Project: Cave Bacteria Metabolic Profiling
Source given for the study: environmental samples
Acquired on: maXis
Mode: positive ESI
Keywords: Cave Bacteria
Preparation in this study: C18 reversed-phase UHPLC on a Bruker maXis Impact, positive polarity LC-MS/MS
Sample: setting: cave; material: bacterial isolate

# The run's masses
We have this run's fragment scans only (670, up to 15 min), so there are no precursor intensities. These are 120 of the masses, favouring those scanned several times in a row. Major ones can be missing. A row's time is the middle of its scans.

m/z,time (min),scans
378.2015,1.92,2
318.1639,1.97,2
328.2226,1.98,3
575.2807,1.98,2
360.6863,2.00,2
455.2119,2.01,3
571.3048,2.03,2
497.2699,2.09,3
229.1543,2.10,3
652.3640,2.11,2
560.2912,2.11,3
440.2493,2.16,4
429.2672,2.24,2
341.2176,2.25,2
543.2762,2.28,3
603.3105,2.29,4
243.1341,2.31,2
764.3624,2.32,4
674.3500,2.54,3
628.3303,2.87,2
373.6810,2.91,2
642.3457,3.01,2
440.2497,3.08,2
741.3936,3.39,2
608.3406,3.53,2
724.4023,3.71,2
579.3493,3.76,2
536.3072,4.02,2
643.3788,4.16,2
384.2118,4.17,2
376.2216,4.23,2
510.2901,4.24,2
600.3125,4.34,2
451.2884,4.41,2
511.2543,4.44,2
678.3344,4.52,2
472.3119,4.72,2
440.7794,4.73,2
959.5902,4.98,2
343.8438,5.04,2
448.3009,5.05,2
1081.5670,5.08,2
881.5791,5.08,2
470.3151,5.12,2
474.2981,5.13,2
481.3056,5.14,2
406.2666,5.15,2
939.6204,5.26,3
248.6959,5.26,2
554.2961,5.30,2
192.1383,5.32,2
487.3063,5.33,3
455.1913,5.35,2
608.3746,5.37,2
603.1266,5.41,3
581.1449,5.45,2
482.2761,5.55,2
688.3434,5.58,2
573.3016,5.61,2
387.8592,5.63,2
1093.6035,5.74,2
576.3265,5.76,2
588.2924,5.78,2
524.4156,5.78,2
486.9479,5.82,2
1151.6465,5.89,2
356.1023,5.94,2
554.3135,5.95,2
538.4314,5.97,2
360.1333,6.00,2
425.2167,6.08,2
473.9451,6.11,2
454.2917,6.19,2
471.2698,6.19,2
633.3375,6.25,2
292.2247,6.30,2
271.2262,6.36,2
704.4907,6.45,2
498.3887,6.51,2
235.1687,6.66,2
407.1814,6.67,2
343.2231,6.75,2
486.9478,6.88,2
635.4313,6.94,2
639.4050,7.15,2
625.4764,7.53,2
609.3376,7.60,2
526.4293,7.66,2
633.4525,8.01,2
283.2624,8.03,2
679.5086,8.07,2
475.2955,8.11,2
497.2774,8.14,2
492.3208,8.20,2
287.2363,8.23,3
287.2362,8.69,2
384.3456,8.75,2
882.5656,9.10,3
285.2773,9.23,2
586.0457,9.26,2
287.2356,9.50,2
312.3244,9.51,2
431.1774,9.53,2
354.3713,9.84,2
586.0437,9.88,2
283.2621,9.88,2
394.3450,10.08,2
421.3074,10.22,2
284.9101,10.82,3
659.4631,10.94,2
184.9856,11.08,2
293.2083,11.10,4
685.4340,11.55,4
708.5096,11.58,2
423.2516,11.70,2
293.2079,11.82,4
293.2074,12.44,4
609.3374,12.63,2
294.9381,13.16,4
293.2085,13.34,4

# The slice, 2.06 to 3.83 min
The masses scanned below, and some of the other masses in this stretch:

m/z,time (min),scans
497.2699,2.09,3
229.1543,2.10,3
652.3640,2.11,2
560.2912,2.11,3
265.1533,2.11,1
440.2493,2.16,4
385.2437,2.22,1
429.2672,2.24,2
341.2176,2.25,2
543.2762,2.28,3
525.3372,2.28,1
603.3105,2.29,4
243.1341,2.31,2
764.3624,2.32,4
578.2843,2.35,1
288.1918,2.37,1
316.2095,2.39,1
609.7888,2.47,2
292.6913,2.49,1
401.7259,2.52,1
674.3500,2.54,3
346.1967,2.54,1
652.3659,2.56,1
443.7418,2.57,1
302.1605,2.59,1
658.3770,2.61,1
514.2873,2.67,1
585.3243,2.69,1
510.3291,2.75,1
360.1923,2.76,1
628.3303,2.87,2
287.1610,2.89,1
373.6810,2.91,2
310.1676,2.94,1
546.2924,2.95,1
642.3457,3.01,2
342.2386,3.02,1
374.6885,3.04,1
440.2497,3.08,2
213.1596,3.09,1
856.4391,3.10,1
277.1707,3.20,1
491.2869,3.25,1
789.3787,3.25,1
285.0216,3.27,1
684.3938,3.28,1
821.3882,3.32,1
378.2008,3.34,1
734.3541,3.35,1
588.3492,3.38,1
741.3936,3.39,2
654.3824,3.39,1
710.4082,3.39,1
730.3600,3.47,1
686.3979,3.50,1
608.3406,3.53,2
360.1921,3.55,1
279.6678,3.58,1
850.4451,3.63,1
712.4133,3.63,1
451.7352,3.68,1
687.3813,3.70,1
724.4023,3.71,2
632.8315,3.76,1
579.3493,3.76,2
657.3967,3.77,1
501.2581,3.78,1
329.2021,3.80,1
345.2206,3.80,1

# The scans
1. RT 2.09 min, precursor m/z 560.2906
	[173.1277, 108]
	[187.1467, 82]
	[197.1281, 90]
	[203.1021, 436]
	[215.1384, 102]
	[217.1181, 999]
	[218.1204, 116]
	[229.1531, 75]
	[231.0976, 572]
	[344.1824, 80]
Likely formula C24H41N5O10 ([M+H]+, ion C24H42N5O10+).
Peak assignments: m/z 344.1824 C15H26N3O6+; m/z 231.0976 C9H15N2O5+; m/z 229.1531 C11H21N2O3+; m/z 217.1181 C9H17N2O4+; m/z 215.1384 C10H19N2O3+; m/z 203.1021 C8H15N2O4+; m/z 197.1281 C10H17N2O2+; m/z 187.1467 C14H19+; m/z 173.1277 C8H17N2O2+
Possible structures for C24H41N5O10 [M+H]+ (probability): CCC(C)C(NC(=O)C(CCC(=O)O)NC(=O)C(N)C(C)O)C(=O)N1CCCC1C(=O)NC(C(=O)O)C(C)O (in silico): 10%; CC(C)CC(NC(=O)C(CCC(=O)O)NC(=O)C(N)C(C)O)C(=O)N1CCCC1C(=O)NC(C(=O)O)C(C)O (in silico): 5%; other: 85%

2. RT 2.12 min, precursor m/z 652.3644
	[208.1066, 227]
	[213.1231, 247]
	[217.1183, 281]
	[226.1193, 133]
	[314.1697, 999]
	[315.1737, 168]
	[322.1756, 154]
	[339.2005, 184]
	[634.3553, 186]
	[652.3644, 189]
Likely formula C30H49N7O9 ([M+H]+, ion C30H50N7O9+). Class: Polypeptides.
Peak assignments: m/z 652.3644 C30H50N7O9+ precursor; m/z 634.3553 C30H48N7O8+ (loss of H2O); m/z 226.1193 C10H16N3O3+; m/z 213.1231 C10H17N2O3+
Possible structures for C30H49N7O9 [M+H]+ (probability): CC(C)CC(NC(=O)C1CCCN1C(=O)C(N)CCC(N)=O)C(=O)N1CCCC1C(=O)N1CCCC1C(=O)NC(C(=O)O)C(C)O (in silico): 16%; other: 84%

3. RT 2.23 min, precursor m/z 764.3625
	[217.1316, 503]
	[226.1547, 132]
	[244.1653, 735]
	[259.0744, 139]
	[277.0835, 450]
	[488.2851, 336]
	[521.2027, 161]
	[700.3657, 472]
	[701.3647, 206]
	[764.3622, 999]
Likely formula C35H53N7O10S ([M+H]+, ion C35H54N7O10S+).
Peak assignments: m/z 764.3622 C35H54N7O10S+ precursor; m/z 244.1653 C11H22N3O3+; m/z 226.1547 C11H20N3O2+

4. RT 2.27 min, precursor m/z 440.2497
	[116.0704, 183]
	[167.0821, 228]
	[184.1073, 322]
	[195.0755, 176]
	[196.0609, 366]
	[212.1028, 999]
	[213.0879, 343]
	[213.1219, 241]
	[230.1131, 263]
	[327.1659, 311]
Likely formula C20H33N5O6 ([M+H]+, ion C20H34N5O6+).
Peak assignments: m/z 327.1659 C14H23N4O5+ (loss of C6H11NO); m/z 230.1131 C9H16N3O4+; m/z 213.0879 C9H13N2O4+; m/z 212.1028 C9H14N3O3+; m/z 195.0755 C9H11N2O3+; m/z 184.1073 C8H14N3O2+; m/z 167.0821 C8H11N2O2+; m/z 116.0704 C5H10NO2+
Possible structures for C20H33N5O6 [M+H]+ (probability): CCC(C)C(N)C(=O)N1CCCC1C(=O)NC(CC(N)=O)C(=O)N1CCCC1C(=O)O (in silico): 7%; CC(C)CC(N)C(=O)N1CCCC1C(=O)NC(CC(N)=O)C(=O)N1CCCC1C(=O)O (in silico): 5%; other: 88%

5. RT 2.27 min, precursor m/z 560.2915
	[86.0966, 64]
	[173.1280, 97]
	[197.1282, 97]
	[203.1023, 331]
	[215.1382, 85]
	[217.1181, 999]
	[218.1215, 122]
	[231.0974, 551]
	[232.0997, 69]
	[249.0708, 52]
Likely formula C24H41N5O10 ([M+H]+, ion C24H42N5O10+). Class: Polypeptides.
Peak assignments: m/z 231.0974 C9H15N2O5+; m/z 217.1181 C9H17N2O4+; m/z 215.1382 C10H19N2O3+; m/z 203.1023 C8H15N2O4+; m/z 197.1282 C10H17N2O2+; m/z 173.1280 C8H17N2O2+; m/z 86.0966 C5H12N+
Possible structures for C24H41N5O10 [M+H]+ (probability): CCC(C)C(NC(=O)C(CCC(=O)O)NC(=O)C(N)C(C)O)C(=O)N1CCCC1C(=O)NC(C(=O)O)C(C)O (in silico): 12%; CC(C)CC(NC(=O)C(CCC(=O)O)NC(=O)C(N)C(C)O)C(=O)N1CCCC1C(=O)NC(C(=O)O)C(C)O (in silico): 7%; other: 81%

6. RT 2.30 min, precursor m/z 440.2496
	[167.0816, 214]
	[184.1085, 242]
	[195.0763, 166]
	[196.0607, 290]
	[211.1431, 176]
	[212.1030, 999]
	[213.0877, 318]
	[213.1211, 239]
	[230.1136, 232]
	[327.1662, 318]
Likely formula C20H33N5O6 ([M+H]+, ion C20H34N5O6+).
Peak assignments: m/z 327.1662 C14H23N4O5+ (loss of C6H11NO); m/z 230.1136 C9H16N3O4+; m/z 213.0877 C9H13N2O4+; m/z 212.1030 C9H14N3O3+; m/z 211.1431 C11H19N2O2+; m/z 195.0763 C9H11N2O3+; m/z 184.1085 C8H14N3O2+; m/z 167.0816 C8H11N2O2+
Possible structures for C20H33N5O6 [M+H]+ (probability): CCC(C)C(N)C(=O)N1CCCC1C(=O)NC(CC(N)=O)C(=O)N1CCCC1C(=O)O (in silico): 7%; CC(C)CC(N)C(=O)N1CCCC1C(=O)NC(CC(N)=O)C(=O)N1CCCC1C(=O)O (in silico): 5%; other: 88%

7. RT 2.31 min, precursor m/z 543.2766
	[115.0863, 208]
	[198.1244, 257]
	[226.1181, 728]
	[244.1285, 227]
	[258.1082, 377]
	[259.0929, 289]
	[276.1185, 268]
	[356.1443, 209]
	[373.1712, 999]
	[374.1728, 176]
Likely formula C23H38N6O9 ([M+H]+, ion C23H39N6O9+).
Peak assignments: m/z 258.1082 C10H16N3O5+; m/z 244.1285 C10H18N3O4+; m/z 226.1181 C10H16N3O3+; m/z 198.1244 C9H16N3O2+; m/z 115.0863 C5H11N2O+
Possible structures for C23H38N6O9 [M+H]+ (probability): CCC(C)C(NC(=O)CN)C(=O)N1CCCC1C(=O)NC(CCC(N)=O)C(=O)NC(CCC(=O)O)C(=O)O (in silico): 12%; CC(C)CC(NC(=O)CN)C(=O)N1CCCC1C(=O)NC(CCC(N)=O)C(=O)NC(CCC(=O)O)C(=O)O (in silico): 9%; other: 79%

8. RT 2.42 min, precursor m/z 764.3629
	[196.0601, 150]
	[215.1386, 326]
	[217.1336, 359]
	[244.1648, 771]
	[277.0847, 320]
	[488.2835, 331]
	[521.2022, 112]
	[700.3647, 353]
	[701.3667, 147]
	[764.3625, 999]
Likely formula C35H53N7O10S ([M+H]+, ion C35H54N7O10S+).
Peak assignments: m/z 764.3625 C35H54N7O10S+ precursor; m/z 244.1648 C11H22N3O3+; m/z 217.1336 C13H17N2O+; m/z 215.1386 C10H19N2O3+

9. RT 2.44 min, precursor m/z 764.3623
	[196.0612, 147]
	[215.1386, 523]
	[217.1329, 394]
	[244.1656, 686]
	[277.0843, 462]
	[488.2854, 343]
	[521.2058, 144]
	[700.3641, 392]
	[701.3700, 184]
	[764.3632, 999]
Likely formula C35H53N7O10S ([M+H]+, ion C35H54N7O10S+).
Peak assignments: m/z 764.3632 C35H54N7O10S+ precursor; m/z 244.1656 C11H22N3O3+; m/z 217.1329 C13H17N2O+; m/z 215.1386 C10H19N2O3+

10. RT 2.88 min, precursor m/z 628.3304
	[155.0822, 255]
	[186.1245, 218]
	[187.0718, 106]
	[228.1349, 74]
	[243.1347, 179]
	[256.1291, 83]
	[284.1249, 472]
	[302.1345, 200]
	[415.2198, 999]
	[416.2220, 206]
Likely formula C27H45N7O10 ([M+H]+, ion C27H46N7O10+).
Peak assignments: m/z 228.1349 C10H18N3O3+; m/z 186.1245 C8H16N3O2+; m/z 155.0822 C7H11N2O2+
Possible structures for C27H45N7O10 [M+H]+ (probability): CCC(C)C(NC(=O)C(CCC(=O)O)NC(=O)CNC(=O)C1CCCN1C(=O)C(NC(=O)C(N)CC(N)=O)C(C)C)C(=O)O (in silico): 8%; CC(C)CC(NC(=O)C(CCC(=O)O)NC(=O)CNC(=O)C1CCCN1C(=O)C(NC(=O)C(N)CC(N)=O)C(C)C)C(=O)O (in silico): 3%; other: 89%

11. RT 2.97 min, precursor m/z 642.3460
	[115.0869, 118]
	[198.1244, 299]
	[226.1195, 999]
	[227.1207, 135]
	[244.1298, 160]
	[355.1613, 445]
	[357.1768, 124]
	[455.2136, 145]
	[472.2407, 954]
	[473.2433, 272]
Likely formula C28H47N7O10 ([M+H]+, ion C28H48N7O10+).
Peak assignments: m/z 226.1195 C10H16N3O3+; m/z 198.1244 C9H16N3O2+; m/z 115.0869 C5H11N2O+

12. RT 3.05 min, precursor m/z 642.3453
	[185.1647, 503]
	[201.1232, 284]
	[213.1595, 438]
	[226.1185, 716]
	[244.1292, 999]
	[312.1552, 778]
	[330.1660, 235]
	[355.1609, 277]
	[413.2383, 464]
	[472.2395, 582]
Likely formula C28H47N7O10 ([M+H]+, ion C28H48N7O10+).
Peak assignments: m/z 226.1185 C10H16N3O3+; m/z 213.1595 C11H21N2O2+; m/z 201.1232 C9H17N2O3+; m/z 185.1647 C10H21N2O+

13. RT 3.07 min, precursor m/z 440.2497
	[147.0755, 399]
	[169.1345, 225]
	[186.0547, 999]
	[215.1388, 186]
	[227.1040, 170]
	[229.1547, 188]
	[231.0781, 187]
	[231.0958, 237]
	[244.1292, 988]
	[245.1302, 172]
Likely formula C20H33N5O6 ([M+H]+, ion C20H34N5O6+). This scan alone may not settle the call.
Peak assignments: m/z 244.1292 C10H18N3O4+ (loss of C10H16N2O2); m/z 231.0958 C9H15N2O5+; m/z 229.1547 C11H21N2O3+; m/z 227.1040 C10H15N2O4+; m/z 215.1388 C10H19N2O3+; m/z 186.0547 C11H8NO2+; m/z 169.1345 C9H17N2O+; m/z 147.0755 C5H11N2O3+

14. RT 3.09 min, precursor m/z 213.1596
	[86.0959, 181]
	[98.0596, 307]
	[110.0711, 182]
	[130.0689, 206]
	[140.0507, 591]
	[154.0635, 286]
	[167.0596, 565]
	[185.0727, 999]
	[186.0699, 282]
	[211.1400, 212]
Ion formula C11H21N2O2+; adduct and structure open. This scan alone may not settle the call. Much of the strong signal is not assigned to this ion.

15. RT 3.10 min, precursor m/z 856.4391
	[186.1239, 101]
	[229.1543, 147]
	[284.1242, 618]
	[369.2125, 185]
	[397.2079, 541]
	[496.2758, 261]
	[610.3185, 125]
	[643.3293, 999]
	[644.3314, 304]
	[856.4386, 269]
Likely formula C37H61N9O14 ([M+H]+, ion C37H62N9O14+). Class: Carboxylic acids and derivatives.
Peak assignments: m/z 856.4386 C37H62N9O14+ precursor; m/z 186.1239 C8H16N3O2+
Possible structures for C37H61N9O14 [M+H]+ (probability): CCC(C)C(NC(=O)C(CCC(=O)O)NC(=O)CNC(=O)C1CCCN1C(=O)C(NC(=O)C(N)CC(N)=O)C(C)C)C(=O)NC(C(=O)NC(CCC(=O)O)C(=O)O)C(C)C (in silico): 7%; CC(C)CC(NC(=O)C(CCC(=O)O)NC(=O)CNC(=O)C1CCCN1C(=O)C(NC(=O)C(N)CC(N)=O)C(C)C)C(=O)NC(C(=O)NC(CCC(=O)O)C(=O)O)C(C)C (in silico): 4%; other: 89%

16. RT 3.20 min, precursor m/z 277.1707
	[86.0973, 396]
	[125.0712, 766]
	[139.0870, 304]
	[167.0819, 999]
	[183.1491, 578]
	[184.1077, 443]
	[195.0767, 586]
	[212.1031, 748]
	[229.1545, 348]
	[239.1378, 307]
Fragments with one fitting formula: 86.0973 C5H12N+. Often a marker: 86.0973 (leucine or isoleucine immonium); isomers are possible.

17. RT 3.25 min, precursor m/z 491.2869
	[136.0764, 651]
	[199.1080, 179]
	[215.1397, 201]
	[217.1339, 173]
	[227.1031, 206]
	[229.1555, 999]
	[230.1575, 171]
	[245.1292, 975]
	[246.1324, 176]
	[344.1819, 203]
Tentative composition C25H39N4O6+. This scan alone may not settle the call.
Peak assignments: m/z 245.1292 C14H17N2O2+; m/z 229.1555 C11H21N2O3+; m/z 227.1031 C10H15N2O4+; m/z 217.1339 C13H17N2O+; m/z 215.1397 C10H19N2O3+; m/z 199.1080 C9H15N2O3+; m/z 136.0764 C8H10NO+

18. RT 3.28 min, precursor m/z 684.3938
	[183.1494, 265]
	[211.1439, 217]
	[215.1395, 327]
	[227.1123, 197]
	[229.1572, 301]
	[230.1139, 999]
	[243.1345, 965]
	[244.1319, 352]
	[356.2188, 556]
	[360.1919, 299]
Likely formula C31H53N7O10 ([M+H]+, ion C31H54N7O10+). Class: Carboxylic acids and derivatives. This scan alone may not settle the call.
Peak assignments: m/z 215.1395 C10H19N2O3+; m/z 211.1439 C11H19N2O2+; m/z 183.1494 C10H19N2O+

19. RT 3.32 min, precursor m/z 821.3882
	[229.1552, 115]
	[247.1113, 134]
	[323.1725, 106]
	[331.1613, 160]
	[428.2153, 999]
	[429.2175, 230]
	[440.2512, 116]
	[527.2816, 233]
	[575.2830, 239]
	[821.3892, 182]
Tentative composition C37H57N8O11S+.
Peak assignments: m/z 821.3892 C37H57N8O11S+ precursor; m/z 229.1552 C11H21N2O3+

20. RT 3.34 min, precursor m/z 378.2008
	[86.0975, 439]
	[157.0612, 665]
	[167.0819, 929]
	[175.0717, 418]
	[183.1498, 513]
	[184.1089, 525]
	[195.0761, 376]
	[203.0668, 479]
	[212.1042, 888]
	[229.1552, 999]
Likely magnesium adduct ion: MgC18H30N2O5+.

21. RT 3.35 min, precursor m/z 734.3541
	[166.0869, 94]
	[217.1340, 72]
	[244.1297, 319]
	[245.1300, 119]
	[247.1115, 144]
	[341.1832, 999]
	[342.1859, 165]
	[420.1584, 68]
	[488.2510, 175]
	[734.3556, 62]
Tentative composition C34H52N7O9S+.
Peak assignments: m/z 734.3556 C34H52N7O9S+ precursor; m/z 217.1340 C13H17N2O+

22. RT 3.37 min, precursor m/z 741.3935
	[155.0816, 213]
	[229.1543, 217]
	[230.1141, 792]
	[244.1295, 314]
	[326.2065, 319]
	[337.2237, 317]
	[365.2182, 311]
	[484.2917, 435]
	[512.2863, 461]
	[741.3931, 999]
Tentatively CCC(C)C(NC(=O)C1CCCN1C(=O)CNC(=O)C1CCCN1C(=O)C(N)Cc1ccccc1)C(=O)N1CCCC1C(=O)NC(CC(N)=O)C(=O)O or a related isomer (C36H52N8O9, [M+H]+).
Peak assignments: m/z 741.3931 C36H53N8O9+ precursor; m/z 155.0816 C7H11N2O2+

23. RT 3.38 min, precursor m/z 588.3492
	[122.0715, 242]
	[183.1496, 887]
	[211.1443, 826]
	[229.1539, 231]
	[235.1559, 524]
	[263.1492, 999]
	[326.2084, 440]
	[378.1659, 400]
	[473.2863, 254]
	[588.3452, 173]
Tentative composition C29H46N7O6+. This scan alone may not settle the call.
Peak assignments: m/z 588.3452 C29H46N7O6+ precursor; m/z 378.1659 C18H24N3O6+; m/z 229.1539 C11H21N2O3+; m/z 211.1443 C11H19N2O2+; m/z 183.1496 C10H19N2O+; m/z 122.0715 C6H8N3+

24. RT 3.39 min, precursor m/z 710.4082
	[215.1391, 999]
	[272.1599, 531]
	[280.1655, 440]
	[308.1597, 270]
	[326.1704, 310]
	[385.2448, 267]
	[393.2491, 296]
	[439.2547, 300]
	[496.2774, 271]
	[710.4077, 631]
Tentatively CC(C)CC(NC(=O)C(NC(=O)C1CCCN1C(=O)C(N)CCC(=O)O)C(C)C)C(=O)NCC(=O)N1CCCC1C(=O)NC(C(=O)O)C(C)C or a related isomer (C33H55N7O10, [M+H]+). Class: Polypeptides.
Peak assignments: m/z 710.4077 C33H56N7O10+ precursor; m/z 280.1655 C14H22N3O3+; m/z 215.1391 C10H19N2O3+

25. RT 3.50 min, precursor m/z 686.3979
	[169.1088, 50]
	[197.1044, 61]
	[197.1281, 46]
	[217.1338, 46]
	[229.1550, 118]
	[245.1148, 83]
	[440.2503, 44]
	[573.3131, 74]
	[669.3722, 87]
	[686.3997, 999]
Tentatively CCC(C)C(NC(=O)C1CCCN1C(=O)C(Cc1ccccc1)NC(=O)C1CCCN1C(=O)CNC(=O)C(N)CCCNC(=N)N)C(=O)O or a related isomer (C33H51N9O7, [M+H]+).
Peak assignments: m/z 686.3997 C33H52N9O7+ precursor; m/z 669.3722 C33H49N8O7+ (loss of NH3); m/z 229.1550 C11H21N2O3+; m/z 217.1338 C13H17N2O+; m/z 169.1088 C7H13N4O+

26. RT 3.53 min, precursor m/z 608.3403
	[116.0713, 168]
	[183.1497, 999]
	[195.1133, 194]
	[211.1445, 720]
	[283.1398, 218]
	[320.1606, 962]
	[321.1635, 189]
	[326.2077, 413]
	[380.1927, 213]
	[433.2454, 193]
Likely formula C28H45N7O8 ([M+H]+, ion C28H46N7O8+).
Peak assignments: m/z 211.1445 C11H19N2O2+; m/z 195.1133 C10H15N2O2+; m/z 183.1497 C10H19N2O+; m/z 116.0713 C5H10NO2+

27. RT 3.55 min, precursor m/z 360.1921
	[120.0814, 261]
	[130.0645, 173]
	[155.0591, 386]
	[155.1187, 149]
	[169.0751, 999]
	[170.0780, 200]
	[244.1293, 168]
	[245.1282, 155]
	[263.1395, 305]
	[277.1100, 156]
Unknown.

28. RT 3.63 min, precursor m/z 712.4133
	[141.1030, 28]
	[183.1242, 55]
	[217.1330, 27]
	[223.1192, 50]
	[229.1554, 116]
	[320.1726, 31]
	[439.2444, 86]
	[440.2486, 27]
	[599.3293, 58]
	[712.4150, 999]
Tentative composition C35H54N9O7+.
Peak assignments: m/z 712.4150 C35H54N9O7+ precursor; m/z 229.1554 C11H21N2O3+; m/z 217.1330 C13H17N2O+; m/z 183.1242 C8H15N4O+; m/z 141.1030 C7H13N2O+

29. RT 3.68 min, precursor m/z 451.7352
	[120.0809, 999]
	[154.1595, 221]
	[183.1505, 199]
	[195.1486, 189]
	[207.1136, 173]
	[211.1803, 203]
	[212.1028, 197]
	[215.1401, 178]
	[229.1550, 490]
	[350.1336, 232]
Fragments with one fitting formula: 154.1595 C10H20N+.

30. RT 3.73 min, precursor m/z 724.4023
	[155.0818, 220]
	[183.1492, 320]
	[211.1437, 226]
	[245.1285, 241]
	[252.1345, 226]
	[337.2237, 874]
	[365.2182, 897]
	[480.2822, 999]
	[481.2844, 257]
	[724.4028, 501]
Likely formula C37H53N7O8 ([M+H]+, ion C37H54N7O8+).
Peak assignments: m/z 724.4028 C37H54N7O8+ precursor; m/z 252.1345 C12H18N3O3+; m/z 245.1285 C14H17N2O2+; m/z 211.1437 C11H19N2O2+; m/z 183.1492 C10H19N2O+; m/z 155.0818 C7H11N2O2+
Possible structures for C37H53N7O8 [M+H]+ (probability): CCC(C)C(NC(=O)C1CCCN1C(=O)CNC(=O)C1CCCN1C(=O)C(Cc1ccccc1)NC(=O)C1CCCN1)C(=O)N1CCCC1C(=O)O (in silico): 15%; CC(C)CC(NC(=O)C1CCCN1C(=O)CNC(=O)C1CCCN1C(=O)C(Cc1ccccc1)NC(=O)C1CCCN1)C(=O)N1CCCC1C(=O)O (in silico): 3%; other: 82%

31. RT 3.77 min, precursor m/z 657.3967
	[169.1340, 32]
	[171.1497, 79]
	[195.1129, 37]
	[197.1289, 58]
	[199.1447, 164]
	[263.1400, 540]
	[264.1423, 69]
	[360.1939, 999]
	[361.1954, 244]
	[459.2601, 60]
Likely CC(C)C(N)C(=O)NC(C(=O)NC(C(=O)N1CCCC1C(=O)N1CCCC1C(=O)NC(Cc1ccccc1)C(=O)O)C(C)C)C(C)C or a close isomer (C34H52N6O7, [M+H]+). Class: Polypeptides.
Peak assignments: m/z 263.1400 C14H19N2O3+; m/z 199.1447 C10H19N2O2+; m/z 197.1289 C10H17N2O2+; m/z 171.1497 C9H19N2O+

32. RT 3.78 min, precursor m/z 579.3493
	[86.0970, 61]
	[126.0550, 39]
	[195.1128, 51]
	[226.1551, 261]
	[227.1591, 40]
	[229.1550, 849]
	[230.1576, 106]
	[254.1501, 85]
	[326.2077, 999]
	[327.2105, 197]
Likely formula C28H46N6O7 ([M+H]+, ion C28H47N6O7+).
Peak assignments: m/z 326.2077 C16H28N3O4+; m/z 254.1501 C12H20N3O3+; m/z 229.1550 C11H21N2O3+; m/z 226.1551 C11H20N3O2+; m/z 195.1128 C10H15N2O2+; m/z 86.0970 C5H12N+

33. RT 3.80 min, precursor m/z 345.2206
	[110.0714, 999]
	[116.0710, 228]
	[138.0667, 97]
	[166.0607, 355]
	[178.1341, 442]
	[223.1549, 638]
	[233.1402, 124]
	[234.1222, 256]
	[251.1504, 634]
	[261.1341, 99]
Likely magnesium adduct ion: MgC13H34N2O5Na+.

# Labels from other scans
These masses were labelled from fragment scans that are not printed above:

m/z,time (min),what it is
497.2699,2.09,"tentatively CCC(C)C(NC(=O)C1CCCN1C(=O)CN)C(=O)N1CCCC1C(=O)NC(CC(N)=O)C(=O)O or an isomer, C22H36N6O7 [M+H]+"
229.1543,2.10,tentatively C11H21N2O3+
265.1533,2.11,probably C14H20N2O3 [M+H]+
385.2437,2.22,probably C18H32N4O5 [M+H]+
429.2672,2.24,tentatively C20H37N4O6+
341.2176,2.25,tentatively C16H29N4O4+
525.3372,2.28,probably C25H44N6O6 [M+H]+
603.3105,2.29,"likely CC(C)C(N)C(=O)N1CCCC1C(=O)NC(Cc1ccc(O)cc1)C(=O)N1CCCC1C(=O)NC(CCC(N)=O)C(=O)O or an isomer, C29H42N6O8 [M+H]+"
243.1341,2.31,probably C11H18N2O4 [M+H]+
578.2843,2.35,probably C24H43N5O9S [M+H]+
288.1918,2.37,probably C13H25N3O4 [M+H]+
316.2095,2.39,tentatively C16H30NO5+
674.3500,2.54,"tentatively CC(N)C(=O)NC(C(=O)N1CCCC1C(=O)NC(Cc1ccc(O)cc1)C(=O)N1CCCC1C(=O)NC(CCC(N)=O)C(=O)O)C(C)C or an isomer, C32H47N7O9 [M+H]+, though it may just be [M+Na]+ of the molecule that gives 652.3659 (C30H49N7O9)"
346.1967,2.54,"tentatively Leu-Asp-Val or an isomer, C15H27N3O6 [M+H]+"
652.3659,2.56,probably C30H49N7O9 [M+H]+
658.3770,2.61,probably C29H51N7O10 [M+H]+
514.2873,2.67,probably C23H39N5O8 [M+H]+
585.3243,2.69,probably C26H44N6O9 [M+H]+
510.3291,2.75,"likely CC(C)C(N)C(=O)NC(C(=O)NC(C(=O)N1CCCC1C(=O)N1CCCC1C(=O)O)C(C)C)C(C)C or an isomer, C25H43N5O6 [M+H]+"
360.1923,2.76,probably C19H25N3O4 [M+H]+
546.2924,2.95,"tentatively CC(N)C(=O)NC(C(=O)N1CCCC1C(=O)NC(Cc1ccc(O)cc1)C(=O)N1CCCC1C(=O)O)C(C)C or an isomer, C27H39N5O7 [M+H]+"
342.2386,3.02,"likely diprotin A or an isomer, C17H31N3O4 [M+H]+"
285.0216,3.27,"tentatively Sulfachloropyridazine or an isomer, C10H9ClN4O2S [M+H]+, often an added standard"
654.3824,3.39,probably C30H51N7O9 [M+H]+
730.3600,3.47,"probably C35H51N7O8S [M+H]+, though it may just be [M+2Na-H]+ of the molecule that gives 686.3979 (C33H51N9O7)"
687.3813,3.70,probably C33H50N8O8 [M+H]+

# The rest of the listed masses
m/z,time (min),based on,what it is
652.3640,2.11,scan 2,probably C30H49N7O9 [M+H]+
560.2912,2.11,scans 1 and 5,probably C24H41N5O10 [M+H]+
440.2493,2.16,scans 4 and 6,probably C20H33N5O6 [M+H]+
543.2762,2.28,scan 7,probably C23H38N6O9 [M+H]+
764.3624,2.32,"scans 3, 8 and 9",probably C35H53N7O10S [M+H]+
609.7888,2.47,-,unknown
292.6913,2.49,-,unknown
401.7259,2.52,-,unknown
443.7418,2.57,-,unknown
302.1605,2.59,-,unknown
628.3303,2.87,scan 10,probably C27H45N7O10 [M+H]+
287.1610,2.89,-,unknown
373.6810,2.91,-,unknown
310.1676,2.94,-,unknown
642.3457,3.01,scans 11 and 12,probably C28H47N7O10 [M+H]+
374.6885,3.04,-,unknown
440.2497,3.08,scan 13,probably C20H33N5O6 [M+H]+
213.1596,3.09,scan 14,probably C11H21N2O2+ (the spectrum may be mixed)
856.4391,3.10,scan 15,probably C37H61N9O14 [M+H]+
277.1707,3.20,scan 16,unknown
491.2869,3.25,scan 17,tentatively C25H39N4O6+
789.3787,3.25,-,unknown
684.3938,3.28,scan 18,probably C31H53N7O10 [M+H]+
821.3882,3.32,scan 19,tentatively C37H57N8O11S+
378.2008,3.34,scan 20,probably a magnesium adduct ion
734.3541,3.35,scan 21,tentatively C34H52N7O9S+
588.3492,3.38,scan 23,tentatively C29H46N7O6+
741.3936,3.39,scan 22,"tentatively CCC(C)C(NC(=O)C1CCCN1C(=O)CNC(=O)C1CCCN1C(=O)C(N)Cc1ccccc1)C(=O)N1CCCC1C(=O)NC(CC(N)=O)C(=O)O or an isomer, C36H52N8O9 [M+H]+"
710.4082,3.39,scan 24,"tentatively CC(C)CC(NC(=O)C(NC(=O)C1CCCN1C(=O)C(N)CCC(=O)O)C(C)C)C(=O)NCC(=O)N1CCCC1C(=O)NC(C(=O)O)C(C)C or an isomer, C33H55N7O10 [M+H]+"
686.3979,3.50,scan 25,"tentatively CCC(C)C(NC(=O)C1CCCN1C(=O)C(Cc1ccccc1)NC(=O)C1CCCN1C(=O)CNC(=O)C(N)CCCNC(=N)N)C(=O)O or an isomer, C33H51N9O7 [M+H]+"
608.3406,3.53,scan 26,probably C28H45N7O8 [M+H]+
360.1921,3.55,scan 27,unknown
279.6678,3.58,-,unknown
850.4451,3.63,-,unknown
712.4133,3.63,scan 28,tentatively C35H54N9O7+
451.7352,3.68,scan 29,unknown
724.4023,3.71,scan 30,probably C37H53N7O8 [M+H]+
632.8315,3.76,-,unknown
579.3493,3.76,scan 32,probably C28H46N6O7 [M+H]+
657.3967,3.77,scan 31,"likely CC(C)C(N)C(=O)NC(C(=O)NC(C(=O)N1CCCC1C(=O)N1CCCC1C(=O)NC(Cc1ccccc1)C(=O)O)C(C)C)C(C)C or an isomer, C34H52N6O7 [M+H]+"
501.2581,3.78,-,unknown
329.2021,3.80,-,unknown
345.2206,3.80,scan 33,probably a magnesium adduct ion